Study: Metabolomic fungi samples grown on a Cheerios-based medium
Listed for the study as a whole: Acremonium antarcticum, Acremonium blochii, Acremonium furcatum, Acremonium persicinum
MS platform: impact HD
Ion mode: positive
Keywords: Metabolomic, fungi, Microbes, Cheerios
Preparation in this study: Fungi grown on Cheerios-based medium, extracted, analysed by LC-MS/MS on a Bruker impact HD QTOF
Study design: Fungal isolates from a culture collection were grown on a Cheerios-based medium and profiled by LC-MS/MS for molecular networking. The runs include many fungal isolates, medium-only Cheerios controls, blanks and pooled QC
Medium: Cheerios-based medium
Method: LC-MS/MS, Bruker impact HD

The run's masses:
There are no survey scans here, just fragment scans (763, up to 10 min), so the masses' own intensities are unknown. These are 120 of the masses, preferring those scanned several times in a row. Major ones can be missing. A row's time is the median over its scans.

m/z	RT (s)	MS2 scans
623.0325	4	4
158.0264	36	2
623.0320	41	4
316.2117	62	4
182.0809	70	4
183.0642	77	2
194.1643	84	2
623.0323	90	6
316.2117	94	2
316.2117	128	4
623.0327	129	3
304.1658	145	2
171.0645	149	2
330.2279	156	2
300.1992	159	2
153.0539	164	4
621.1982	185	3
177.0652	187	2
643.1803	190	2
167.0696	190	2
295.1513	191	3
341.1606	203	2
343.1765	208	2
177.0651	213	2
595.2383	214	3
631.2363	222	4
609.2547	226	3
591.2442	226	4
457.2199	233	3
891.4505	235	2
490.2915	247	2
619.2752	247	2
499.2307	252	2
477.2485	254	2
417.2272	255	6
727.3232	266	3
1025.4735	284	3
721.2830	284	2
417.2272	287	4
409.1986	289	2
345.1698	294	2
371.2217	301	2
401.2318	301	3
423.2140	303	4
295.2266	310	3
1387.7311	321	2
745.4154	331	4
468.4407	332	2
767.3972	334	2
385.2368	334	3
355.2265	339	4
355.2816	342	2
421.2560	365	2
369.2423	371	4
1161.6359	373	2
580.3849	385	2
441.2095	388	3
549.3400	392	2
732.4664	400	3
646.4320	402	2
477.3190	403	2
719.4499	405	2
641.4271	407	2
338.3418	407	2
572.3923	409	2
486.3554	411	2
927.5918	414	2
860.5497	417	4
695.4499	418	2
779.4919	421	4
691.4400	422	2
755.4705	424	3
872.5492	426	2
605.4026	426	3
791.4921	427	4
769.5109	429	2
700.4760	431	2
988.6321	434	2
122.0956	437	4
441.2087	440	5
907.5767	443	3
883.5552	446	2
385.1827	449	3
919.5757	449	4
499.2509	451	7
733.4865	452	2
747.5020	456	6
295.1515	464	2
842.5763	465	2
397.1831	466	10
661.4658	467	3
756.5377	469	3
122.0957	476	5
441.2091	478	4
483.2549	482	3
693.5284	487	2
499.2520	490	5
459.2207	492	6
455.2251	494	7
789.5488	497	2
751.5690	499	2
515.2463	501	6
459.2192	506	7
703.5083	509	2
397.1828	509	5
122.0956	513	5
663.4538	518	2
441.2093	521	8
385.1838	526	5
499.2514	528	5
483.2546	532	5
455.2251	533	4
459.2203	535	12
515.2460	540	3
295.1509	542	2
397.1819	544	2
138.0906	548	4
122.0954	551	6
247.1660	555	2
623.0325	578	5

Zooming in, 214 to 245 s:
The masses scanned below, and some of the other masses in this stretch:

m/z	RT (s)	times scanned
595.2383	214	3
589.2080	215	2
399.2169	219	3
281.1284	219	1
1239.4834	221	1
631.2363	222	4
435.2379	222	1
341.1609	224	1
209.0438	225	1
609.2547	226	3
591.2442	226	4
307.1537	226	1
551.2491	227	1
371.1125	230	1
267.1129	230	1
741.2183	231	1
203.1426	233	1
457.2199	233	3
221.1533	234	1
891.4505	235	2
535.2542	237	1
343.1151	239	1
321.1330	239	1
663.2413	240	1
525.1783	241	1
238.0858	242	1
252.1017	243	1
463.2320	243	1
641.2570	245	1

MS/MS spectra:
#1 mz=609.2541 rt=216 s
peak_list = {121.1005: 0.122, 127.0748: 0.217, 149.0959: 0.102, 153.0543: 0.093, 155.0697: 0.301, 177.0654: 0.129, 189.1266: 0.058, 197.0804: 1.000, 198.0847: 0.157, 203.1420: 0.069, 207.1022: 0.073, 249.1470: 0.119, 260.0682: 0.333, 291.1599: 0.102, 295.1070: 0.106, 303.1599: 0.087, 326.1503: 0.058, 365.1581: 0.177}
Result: Fragment formulas: 365.1581 C19H25O7+, 155.0697 C8H11O3+, 127.0748 C7H11O2+. Likely formula C30H40O13 ([M+H]+, ion C30H41O13+). (p = 0.77)

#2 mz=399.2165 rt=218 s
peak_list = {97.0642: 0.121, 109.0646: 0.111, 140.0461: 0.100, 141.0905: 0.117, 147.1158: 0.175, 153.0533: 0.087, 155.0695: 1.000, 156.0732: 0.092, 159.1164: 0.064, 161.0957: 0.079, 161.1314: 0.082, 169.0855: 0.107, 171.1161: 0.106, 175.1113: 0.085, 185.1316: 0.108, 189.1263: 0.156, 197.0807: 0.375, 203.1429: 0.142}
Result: Fragment formulas: 203.1429 C14H19O+, 189.1263 C13H17O+, 155.0695 C8H11O3+, 147.1158 C11H15+. Composition C24H31O5+; not identified further. (p = 1.00).
Ranked candidates: Penicyrone B, COc1c(C)c(C(C)(O)C=C(C)C(O)C(C)=CC2(C)OC(C)C3(C)OC23)oc(=O)c1C as [M+H-2H2O]+ (0.22) | Verrucosidin, COc1c(C)c(C2(C)OC2C(C)=CC(C)=CC2(C)OC(C)C3(C)OC23)oc(=O)c1C as [M+H-H2O]+ (0.19) | Verrucosidinol, COc1c(C)c(C(C)(O)C(O)C(C)=CC(C)=CC2(C)OC(C)C3(C)OC23)oc(=O)c1C as [M+H-2H2O]+ (0.16) | other (0.43)

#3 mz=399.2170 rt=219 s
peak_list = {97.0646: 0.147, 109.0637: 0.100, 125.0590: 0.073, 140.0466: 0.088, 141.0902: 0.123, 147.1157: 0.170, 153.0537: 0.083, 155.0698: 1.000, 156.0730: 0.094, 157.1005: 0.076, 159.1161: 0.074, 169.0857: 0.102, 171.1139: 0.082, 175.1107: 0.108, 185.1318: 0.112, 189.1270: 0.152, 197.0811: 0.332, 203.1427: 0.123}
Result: Fragment formulas: 203.1427 C14H19O+, 189.1270 C13H17O+, 155.0698 C8H11O3+, 147.1157 C11H15+, 141.0902 C8H13O2+, 97.0646 C6H9O+. Composition C24H31O5+; not identified further. (p = 1.00). Class: Fatty Acyls.
Ranked candidates: Penicyrone B, COc1c(C)c(C(C)(O)C=C(C)C(O)C(C)=CC2(C)OC(C)C3(C)OC23)oc(=O)c1C as [M+H-2H2O]+ (0.22) | Verrucosidin, COc1c(C)c(C2(C)OC2C(C)=CC(C)=CC2(C)OC(C)C3(C)OC23)oc(=O)c1C as [M+H-H2O]+ (0.19) | Verrucosidinol, COc1c(C)c(C(C)(O)C(O)C(C)=CC(C)=CC2(C)OC(C)C3(C)OC23)oc(=O)c1C as [M+H-2H2O]+ (0.16) | other (0.43)

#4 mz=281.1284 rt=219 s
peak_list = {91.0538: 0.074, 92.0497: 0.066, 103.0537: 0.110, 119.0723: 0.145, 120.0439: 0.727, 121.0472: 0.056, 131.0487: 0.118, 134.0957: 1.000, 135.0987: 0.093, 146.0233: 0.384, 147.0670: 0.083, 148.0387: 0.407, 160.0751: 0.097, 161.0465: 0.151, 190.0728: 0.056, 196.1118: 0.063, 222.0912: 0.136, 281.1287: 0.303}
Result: Peaks explained: 222.0912 C15H12NO+, 148.0387 C8H6NO2+, 134.0957 C9H12N+, 120.0439 C7H6NO+. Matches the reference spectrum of cyclopeptine. Formula C17H16N2O2, ion [M+H]+, structure CN1C(=O)c2ccccc2NC(=O)C1Cc1ccccc1. Belongs to Benzodiazepines.

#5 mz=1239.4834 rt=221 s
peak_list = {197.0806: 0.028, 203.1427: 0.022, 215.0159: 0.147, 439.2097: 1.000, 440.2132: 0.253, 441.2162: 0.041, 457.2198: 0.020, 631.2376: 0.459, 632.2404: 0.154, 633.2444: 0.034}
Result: Likely formula C30H40O13 ([2M+Na]+, ion C60H80NaO26+). Another ion of the same compound would help confirm this. (p = 0.90)

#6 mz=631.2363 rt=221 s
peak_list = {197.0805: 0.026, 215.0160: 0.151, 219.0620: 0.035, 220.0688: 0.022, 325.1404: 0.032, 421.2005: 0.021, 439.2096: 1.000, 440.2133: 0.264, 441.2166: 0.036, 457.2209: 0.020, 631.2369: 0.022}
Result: Comes out with scan 1, and together they fit one molecule, C30H40O13, as [M+H]+ there and [M+Na]+ here. That would make the ion C30H40NaO13+.

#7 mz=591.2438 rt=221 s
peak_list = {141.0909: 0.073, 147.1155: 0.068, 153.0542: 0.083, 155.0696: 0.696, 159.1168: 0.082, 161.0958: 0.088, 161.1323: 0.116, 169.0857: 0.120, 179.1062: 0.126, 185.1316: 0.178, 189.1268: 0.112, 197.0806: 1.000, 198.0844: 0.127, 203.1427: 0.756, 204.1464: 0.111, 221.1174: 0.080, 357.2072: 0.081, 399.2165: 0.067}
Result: Fragments with one fitting formula: 169.0857 C9H13O3+, 161.1323 C12H17+, 155.0696 C8H11O3+, 153.0542 C8H9O3+, 141.0909 C8H13O2+.

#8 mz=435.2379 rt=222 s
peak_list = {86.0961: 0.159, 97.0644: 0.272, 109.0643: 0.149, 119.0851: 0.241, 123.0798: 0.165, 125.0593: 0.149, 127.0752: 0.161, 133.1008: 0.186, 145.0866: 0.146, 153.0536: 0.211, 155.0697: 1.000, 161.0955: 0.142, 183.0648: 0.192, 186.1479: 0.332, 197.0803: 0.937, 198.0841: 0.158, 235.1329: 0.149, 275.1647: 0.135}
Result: Fragments with one fitting formula: 155.0697 C8H11O3+, 153.0536 C8H9O3+, 133.1008 C10H13+, 119.0851 C9H11+, 97.0644 C6H9O+.

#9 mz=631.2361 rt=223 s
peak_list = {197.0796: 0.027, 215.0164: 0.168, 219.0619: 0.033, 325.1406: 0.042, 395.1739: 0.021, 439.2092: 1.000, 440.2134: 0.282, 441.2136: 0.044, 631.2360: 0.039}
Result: Comes out with scan 1, and together they fit one molecule, C30H40O13, as [M+H]+ there and [M+Na]+ here. The ion is then C30H40NaO13+.

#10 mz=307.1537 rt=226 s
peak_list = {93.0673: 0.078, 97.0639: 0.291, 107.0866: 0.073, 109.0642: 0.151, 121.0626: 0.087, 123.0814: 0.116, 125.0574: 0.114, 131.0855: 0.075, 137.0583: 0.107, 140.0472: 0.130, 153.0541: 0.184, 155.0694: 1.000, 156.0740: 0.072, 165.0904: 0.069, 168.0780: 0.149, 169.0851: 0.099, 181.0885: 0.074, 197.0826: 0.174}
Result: Fragments: 155.0694 C8H11O3+, 153.0541 C8H9O3+, 97.0639 C6H9O+. Composition C17H23O5+; not identified further. (p = 0.95)

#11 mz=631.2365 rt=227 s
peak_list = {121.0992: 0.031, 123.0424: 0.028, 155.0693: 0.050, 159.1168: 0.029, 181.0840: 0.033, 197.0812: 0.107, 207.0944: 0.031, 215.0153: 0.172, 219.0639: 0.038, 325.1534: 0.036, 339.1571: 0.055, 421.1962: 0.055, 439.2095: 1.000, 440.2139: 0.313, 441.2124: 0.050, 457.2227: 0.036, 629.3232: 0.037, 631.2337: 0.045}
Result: Elutes with scan 1, and together they fit one molecule, C30H40O13, as [M+H]+ there and [M+Na]+ here. So this ion is probably C30H40NaO13+.

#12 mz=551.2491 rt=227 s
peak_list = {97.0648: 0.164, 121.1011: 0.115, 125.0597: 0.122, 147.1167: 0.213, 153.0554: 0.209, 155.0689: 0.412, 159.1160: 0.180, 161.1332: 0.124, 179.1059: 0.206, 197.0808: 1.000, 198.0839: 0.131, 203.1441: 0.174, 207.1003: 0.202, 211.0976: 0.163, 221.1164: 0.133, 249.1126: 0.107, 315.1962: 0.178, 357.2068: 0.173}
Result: Assigned product ions: 155.0689 C8H11O3+, 147.1167 C11H15+. Best ion formula, uncertain: C28H39O11+. (p = 0.53)

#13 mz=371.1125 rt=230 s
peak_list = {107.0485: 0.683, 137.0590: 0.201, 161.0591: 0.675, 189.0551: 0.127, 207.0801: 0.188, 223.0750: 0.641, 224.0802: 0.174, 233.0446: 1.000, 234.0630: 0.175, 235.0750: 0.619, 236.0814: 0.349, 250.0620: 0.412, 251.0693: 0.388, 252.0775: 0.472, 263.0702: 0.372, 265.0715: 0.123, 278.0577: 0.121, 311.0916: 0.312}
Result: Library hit: methyl 3-(4-hydroxyphenyl)-2-[(4-hydroxyphenyl)methyl]-4-methoxy-5-oxofuran-2-carboxylate; C20H18O7; [M+H]+; c1(CC2(C(=O)OC)OC(=O)C(OC)=C2c2ccc(O)cc2)ccc(O)cc1.

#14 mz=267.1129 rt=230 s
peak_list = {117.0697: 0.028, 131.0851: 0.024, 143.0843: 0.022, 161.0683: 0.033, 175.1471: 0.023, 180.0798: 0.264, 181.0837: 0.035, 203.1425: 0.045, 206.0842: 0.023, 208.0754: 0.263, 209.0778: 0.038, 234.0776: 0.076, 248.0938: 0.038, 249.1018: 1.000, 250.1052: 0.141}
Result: Peaks explained: 249.1018 C16H13N2O+, 208.0754 C14H10NO+, 180.0798 C13H10N+. Likely formula C16H14N2O2 ([M+H]+, ion C16H15N2O2+). (p = 0.98)

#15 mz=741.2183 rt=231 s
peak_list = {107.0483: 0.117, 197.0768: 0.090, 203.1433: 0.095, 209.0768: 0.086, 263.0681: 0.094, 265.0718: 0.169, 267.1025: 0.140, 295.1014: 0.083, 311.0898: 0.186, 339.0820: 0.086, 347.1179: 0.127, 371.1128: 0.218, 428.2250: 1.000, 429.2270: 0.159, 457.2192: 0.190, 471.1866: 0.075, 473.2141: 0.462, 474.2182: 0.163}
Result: Appears at about the same time as scan 13, and together they fit one molecule, C20H18O7, as [M+H]+ there and [2M+H]+ here. The ion is then C40H37O14+.

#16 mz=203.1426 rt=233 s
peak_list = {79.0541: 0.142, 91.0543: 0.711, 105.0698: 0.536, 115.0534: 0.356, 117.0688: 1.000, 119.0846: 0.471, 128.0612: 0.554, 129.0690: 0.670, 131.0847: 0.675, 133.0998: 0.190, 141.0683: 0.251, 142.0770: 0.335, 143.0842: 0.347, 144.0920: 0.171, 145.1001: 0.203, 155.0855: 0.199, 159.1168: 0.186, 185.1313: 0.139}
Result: Peaks explained: 117.0688 C9H9+, 91.0543 C7H7+. Composition C14H19O+; not identified further. (p = 1.00)

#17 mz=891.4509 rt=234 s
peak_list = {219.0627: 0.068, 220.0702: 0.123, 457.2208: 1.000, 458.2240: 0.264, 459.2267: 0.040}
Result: Assigned product ions: 457.2208 C26H33O7+, 219.0627 C10H12NaO4+. Composition C48H68NaO14+; not identified further. (p = 1.00)

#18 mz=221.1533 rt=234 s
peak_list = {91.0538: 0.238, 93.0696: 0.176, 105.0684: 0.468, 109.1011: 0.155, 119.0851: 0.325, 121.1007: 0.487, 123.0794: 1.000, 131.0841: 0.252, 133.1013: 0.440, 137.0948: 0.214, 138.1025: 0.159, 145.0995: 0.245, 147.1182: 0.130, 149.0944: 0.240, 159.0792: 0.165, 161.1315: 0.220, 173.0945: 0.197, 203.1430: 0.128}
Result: Mass differences fit H2O to 203.1430, C2H4O2 to 161.1315. Fragment formulas: 133.1013 C10H13+, 121.1007 C9H13+, 119.0851 C9H11+. Likely formula C14H20O2 ([M+H]+, ion C14H21O2+). (p = 0.85)

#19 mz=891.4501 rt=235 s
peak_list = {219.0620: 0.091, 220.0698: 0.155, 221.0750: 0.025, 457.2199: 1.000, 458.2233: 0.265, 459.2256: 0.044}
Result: Fragments: 457.2199 C26H33O7+, 219.0620 C10H12NaO4+. Composition C48H68NaO14+; not identified further. (p = 1.00)

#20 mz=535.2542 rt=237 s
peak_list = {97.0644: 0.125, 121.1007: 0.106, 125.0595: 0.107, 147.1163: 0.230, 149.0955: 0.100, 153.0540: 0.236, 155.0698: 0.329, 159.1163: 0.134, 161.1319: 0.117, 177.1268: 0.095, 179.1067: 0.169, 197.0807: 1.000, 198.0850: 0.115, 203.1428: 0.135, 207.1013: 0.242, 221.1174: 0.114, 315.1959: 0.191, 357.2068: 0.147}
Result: Fragments with one fitting formula: 159.1163 C12H15+, 155.0698 C8H11O3+, 153.0540 C8H9O3+, 147.1163 C11H15+, 97.0644 C6H9O+.

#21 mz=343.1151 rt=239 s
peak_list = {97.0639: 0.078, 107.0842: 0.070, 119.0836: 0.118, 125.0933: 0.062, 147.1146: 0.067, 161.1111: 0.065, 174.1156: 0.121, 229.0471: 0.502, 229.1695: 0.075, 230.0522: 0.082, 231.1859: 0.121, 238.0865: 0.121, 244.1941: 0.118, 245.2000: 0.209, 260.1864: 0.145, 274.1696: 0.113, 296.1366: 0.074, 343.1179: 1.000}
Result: Unassigned.

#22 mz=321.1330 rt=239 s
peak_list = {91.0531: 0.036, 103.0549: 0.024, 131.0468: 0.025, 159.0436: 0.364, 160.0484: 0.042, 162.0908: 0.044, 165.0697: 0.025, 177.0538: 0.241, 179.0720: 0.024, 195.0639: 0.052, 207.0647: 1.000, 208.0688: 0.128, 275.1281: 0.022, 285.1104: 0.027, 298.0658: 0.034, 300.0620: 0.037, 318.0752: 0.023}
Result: Assigned ions: 207.0647 C11H11O4+, 177.0538 C10H9O3+, 159.0436 C10H7O2+. Putatively mycophenolic acid (C17H20O6, [M+H]+): COc1c(C)c2c(c(O)c1CC=C(C)CCC(=O)O)C(=O)OC2. Compound class: Organoheterocyclic compounds / Isocoumarans.

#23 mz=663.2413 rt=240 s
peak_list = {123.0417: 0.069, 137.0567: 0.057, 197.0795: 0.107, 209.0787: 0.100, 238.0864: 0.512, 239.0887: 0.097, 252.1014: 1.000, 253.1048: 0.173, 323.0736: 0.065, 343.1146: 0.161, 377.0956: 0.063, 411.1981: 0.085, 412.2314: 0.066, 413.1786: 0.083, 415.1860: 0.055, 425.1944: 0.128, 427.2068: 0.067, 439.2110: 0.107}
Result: Best ion formula, uncertain: C34H40NaO12+. This scan alone may not settle the call.

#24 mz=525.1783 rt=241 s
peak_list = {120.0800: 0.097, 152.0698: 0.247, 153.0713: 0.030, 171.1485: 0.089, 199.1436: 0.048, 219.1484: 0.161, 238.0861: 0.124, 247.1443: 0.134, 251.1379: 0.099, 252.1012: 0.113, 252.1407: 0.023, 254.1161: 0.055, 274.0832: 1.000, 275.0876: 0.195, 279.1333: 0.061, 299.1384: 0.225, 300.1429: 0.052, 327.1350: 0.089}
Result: Likely formula C16H13NO2 ([2M+Na]+, ion C32H26N2NaO4+). Another ion of the same compound would help confirm this. (p = 0.87)

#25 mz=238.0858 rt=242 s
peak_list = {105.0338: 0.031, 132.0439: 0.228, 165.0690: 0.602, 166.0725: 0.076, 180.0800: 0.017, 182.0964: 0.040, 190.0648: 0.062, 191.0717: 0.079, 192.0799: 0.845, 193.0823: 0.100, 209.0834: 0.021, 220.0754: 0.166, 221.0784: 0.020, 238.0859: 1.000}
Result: Fragments: 192.0799 C14H10N+, 165.0690 C13H9+. Viridicatin, C15H11NO2, [M+H]+, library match (level 2). SMILES O=c1[nH]c2ccccc2c(-c2ccccc2)c1O Could also be O=c1[nH]c2ccccc2c(O)c1-c1ccccc1.

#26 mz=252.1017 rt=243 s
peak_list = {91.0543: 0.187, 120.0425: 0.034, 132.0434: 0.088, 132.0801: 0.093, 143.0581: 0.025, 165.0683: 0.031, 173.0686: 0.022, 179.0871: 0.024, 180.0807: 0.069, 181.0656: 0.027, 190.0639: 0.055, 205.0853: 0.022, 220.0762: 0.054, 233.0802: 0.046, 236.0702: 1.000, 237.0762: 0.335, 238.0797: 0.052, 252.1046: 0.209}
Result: Elutes with scan 24, and the two masses fit one molecule, C16H13NO2, as [2M+Na]+ there and [M+H]+ here. The ion is then C16H14NO2+.
Ranked candidates for C16H13NO2 [M+H]+: 3-O-Methylviridicatin, COc1c(-c2ccccc2)c2ccccc2[nH]c1=O (0.45) | other (0.55)

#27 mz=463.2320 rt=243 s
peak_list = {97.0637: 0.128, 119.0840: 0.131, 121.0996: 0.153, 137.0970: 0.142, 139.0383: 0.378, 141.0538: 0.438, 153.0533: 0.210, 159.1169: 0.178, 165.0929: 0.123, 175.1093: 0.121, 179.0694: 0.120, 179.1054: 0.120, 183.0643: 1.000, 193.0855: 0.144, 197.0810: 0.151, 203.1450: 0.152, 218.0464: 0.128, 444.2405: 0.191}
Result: Assigned product ions: 183.0643 C9H11O4+, 153.0533 C8H9O3+, 141.0538 C7H9O3+, 139.0383 C7H7O3+. Likely formula C25H34O8 ([M+H]+, ion C25H35O8+). (p = 0.80)

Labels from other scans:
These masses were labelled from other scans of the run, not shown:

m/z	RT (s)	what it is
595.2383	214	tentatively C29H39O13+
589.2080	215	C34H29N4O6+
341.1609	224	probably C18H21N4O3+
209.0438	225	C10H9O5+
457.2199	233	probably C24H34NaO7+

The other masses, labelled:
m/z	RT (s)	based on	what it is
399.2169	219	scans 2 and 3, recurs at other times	C24H31O5+ (perhaps background, or a peak's tail)
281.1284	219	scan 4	putatively cyclopeptine, C17H16N2O2 [M+H]+
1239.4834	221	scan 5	probably C30H40O13 [2M+Na]+
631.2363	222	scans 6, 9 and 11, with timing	probably [M+Na]+ of the molecule that gives 609.2547 (C30H40O13)
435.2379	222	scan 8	unknown
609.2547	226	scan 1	probably C30H40O13 [M+H]+
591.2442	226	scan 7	unknown
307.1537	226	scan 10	C17H23O5+
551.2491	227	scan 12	tentatively C28H39O11+
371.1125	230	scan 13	putatively methyl 3-(4-hydroxyphenyl)-2-[(4-hydroxyphenyl)methyl]-4-methoxy-5-oxofuran-2-carboxylate, C20H18O7 [M+H]+
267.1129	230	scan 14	probably C16H14N2O2 [M+H]+
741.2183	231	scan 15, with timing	probably [2M+H]+ of the molecule that gives 371.1125 (C20H18O7)
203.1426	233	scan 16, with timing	probably [M+H-H2O]+ of the molecule that gives 221.1533 (C14H20O2)
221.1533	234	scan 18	probably C14H20O2 [M+H]+
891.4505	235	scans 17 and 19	C48H68NaO14+
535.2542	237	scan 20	unknown
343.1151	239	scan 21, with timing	probably [M+Na]+ of the molecule that gives 321.1330 (putatively mycophenolic acid)
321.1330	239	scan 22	putatively mycophenolic acid, C17H20O6 [M+H]+
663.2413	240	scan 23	tentatively C34H40NaO12+
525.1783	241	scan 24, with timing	probably [2M+Na]+ of the molecule that gives 252.1017 (C16H13NO2)
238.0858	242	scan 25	putatively Viridicatin or an isomer, C15H11NO2 [M+H]+
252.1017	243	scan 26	probably C16H13NO2 [M+H]+
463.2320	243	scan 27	probably C25H34O8 [M+H]+
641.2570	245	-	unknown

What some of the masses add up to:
- At 226 s, 2 masses probably come from one molecule, C30H40O13: 609.2547 [M+H]+ and 631.2363 [M+Na]+.
- At 230 s, 2 masses probably come from one molecule, putatively methyl 3-(4-hydroxyphenyl)-2-[(4-hydroxyphenyl)methyl]-4-methoxy-5-oxofuran-2-carboxylate (C20H18O7): 371.1125 [M+H]+ and 741.2183 [2M+H]+.
- At 234 s, 2 masses probably come from one molecule, C14H20O2: 221.1533 [M+H]+ and 203.1426 [M+H-H2O]+.
- At 239 s, 2 masses probably come from one molecule, putatively mycophenolic acid (C17H20O6): 321.1330 [M+H]+ and 343.1151 [M+Na]+.
- At 243 s, 2 masses probably come from one molecule, C16H13NO2: 252.1017 [M+H]+ and 525.1783 [2M+Na]+.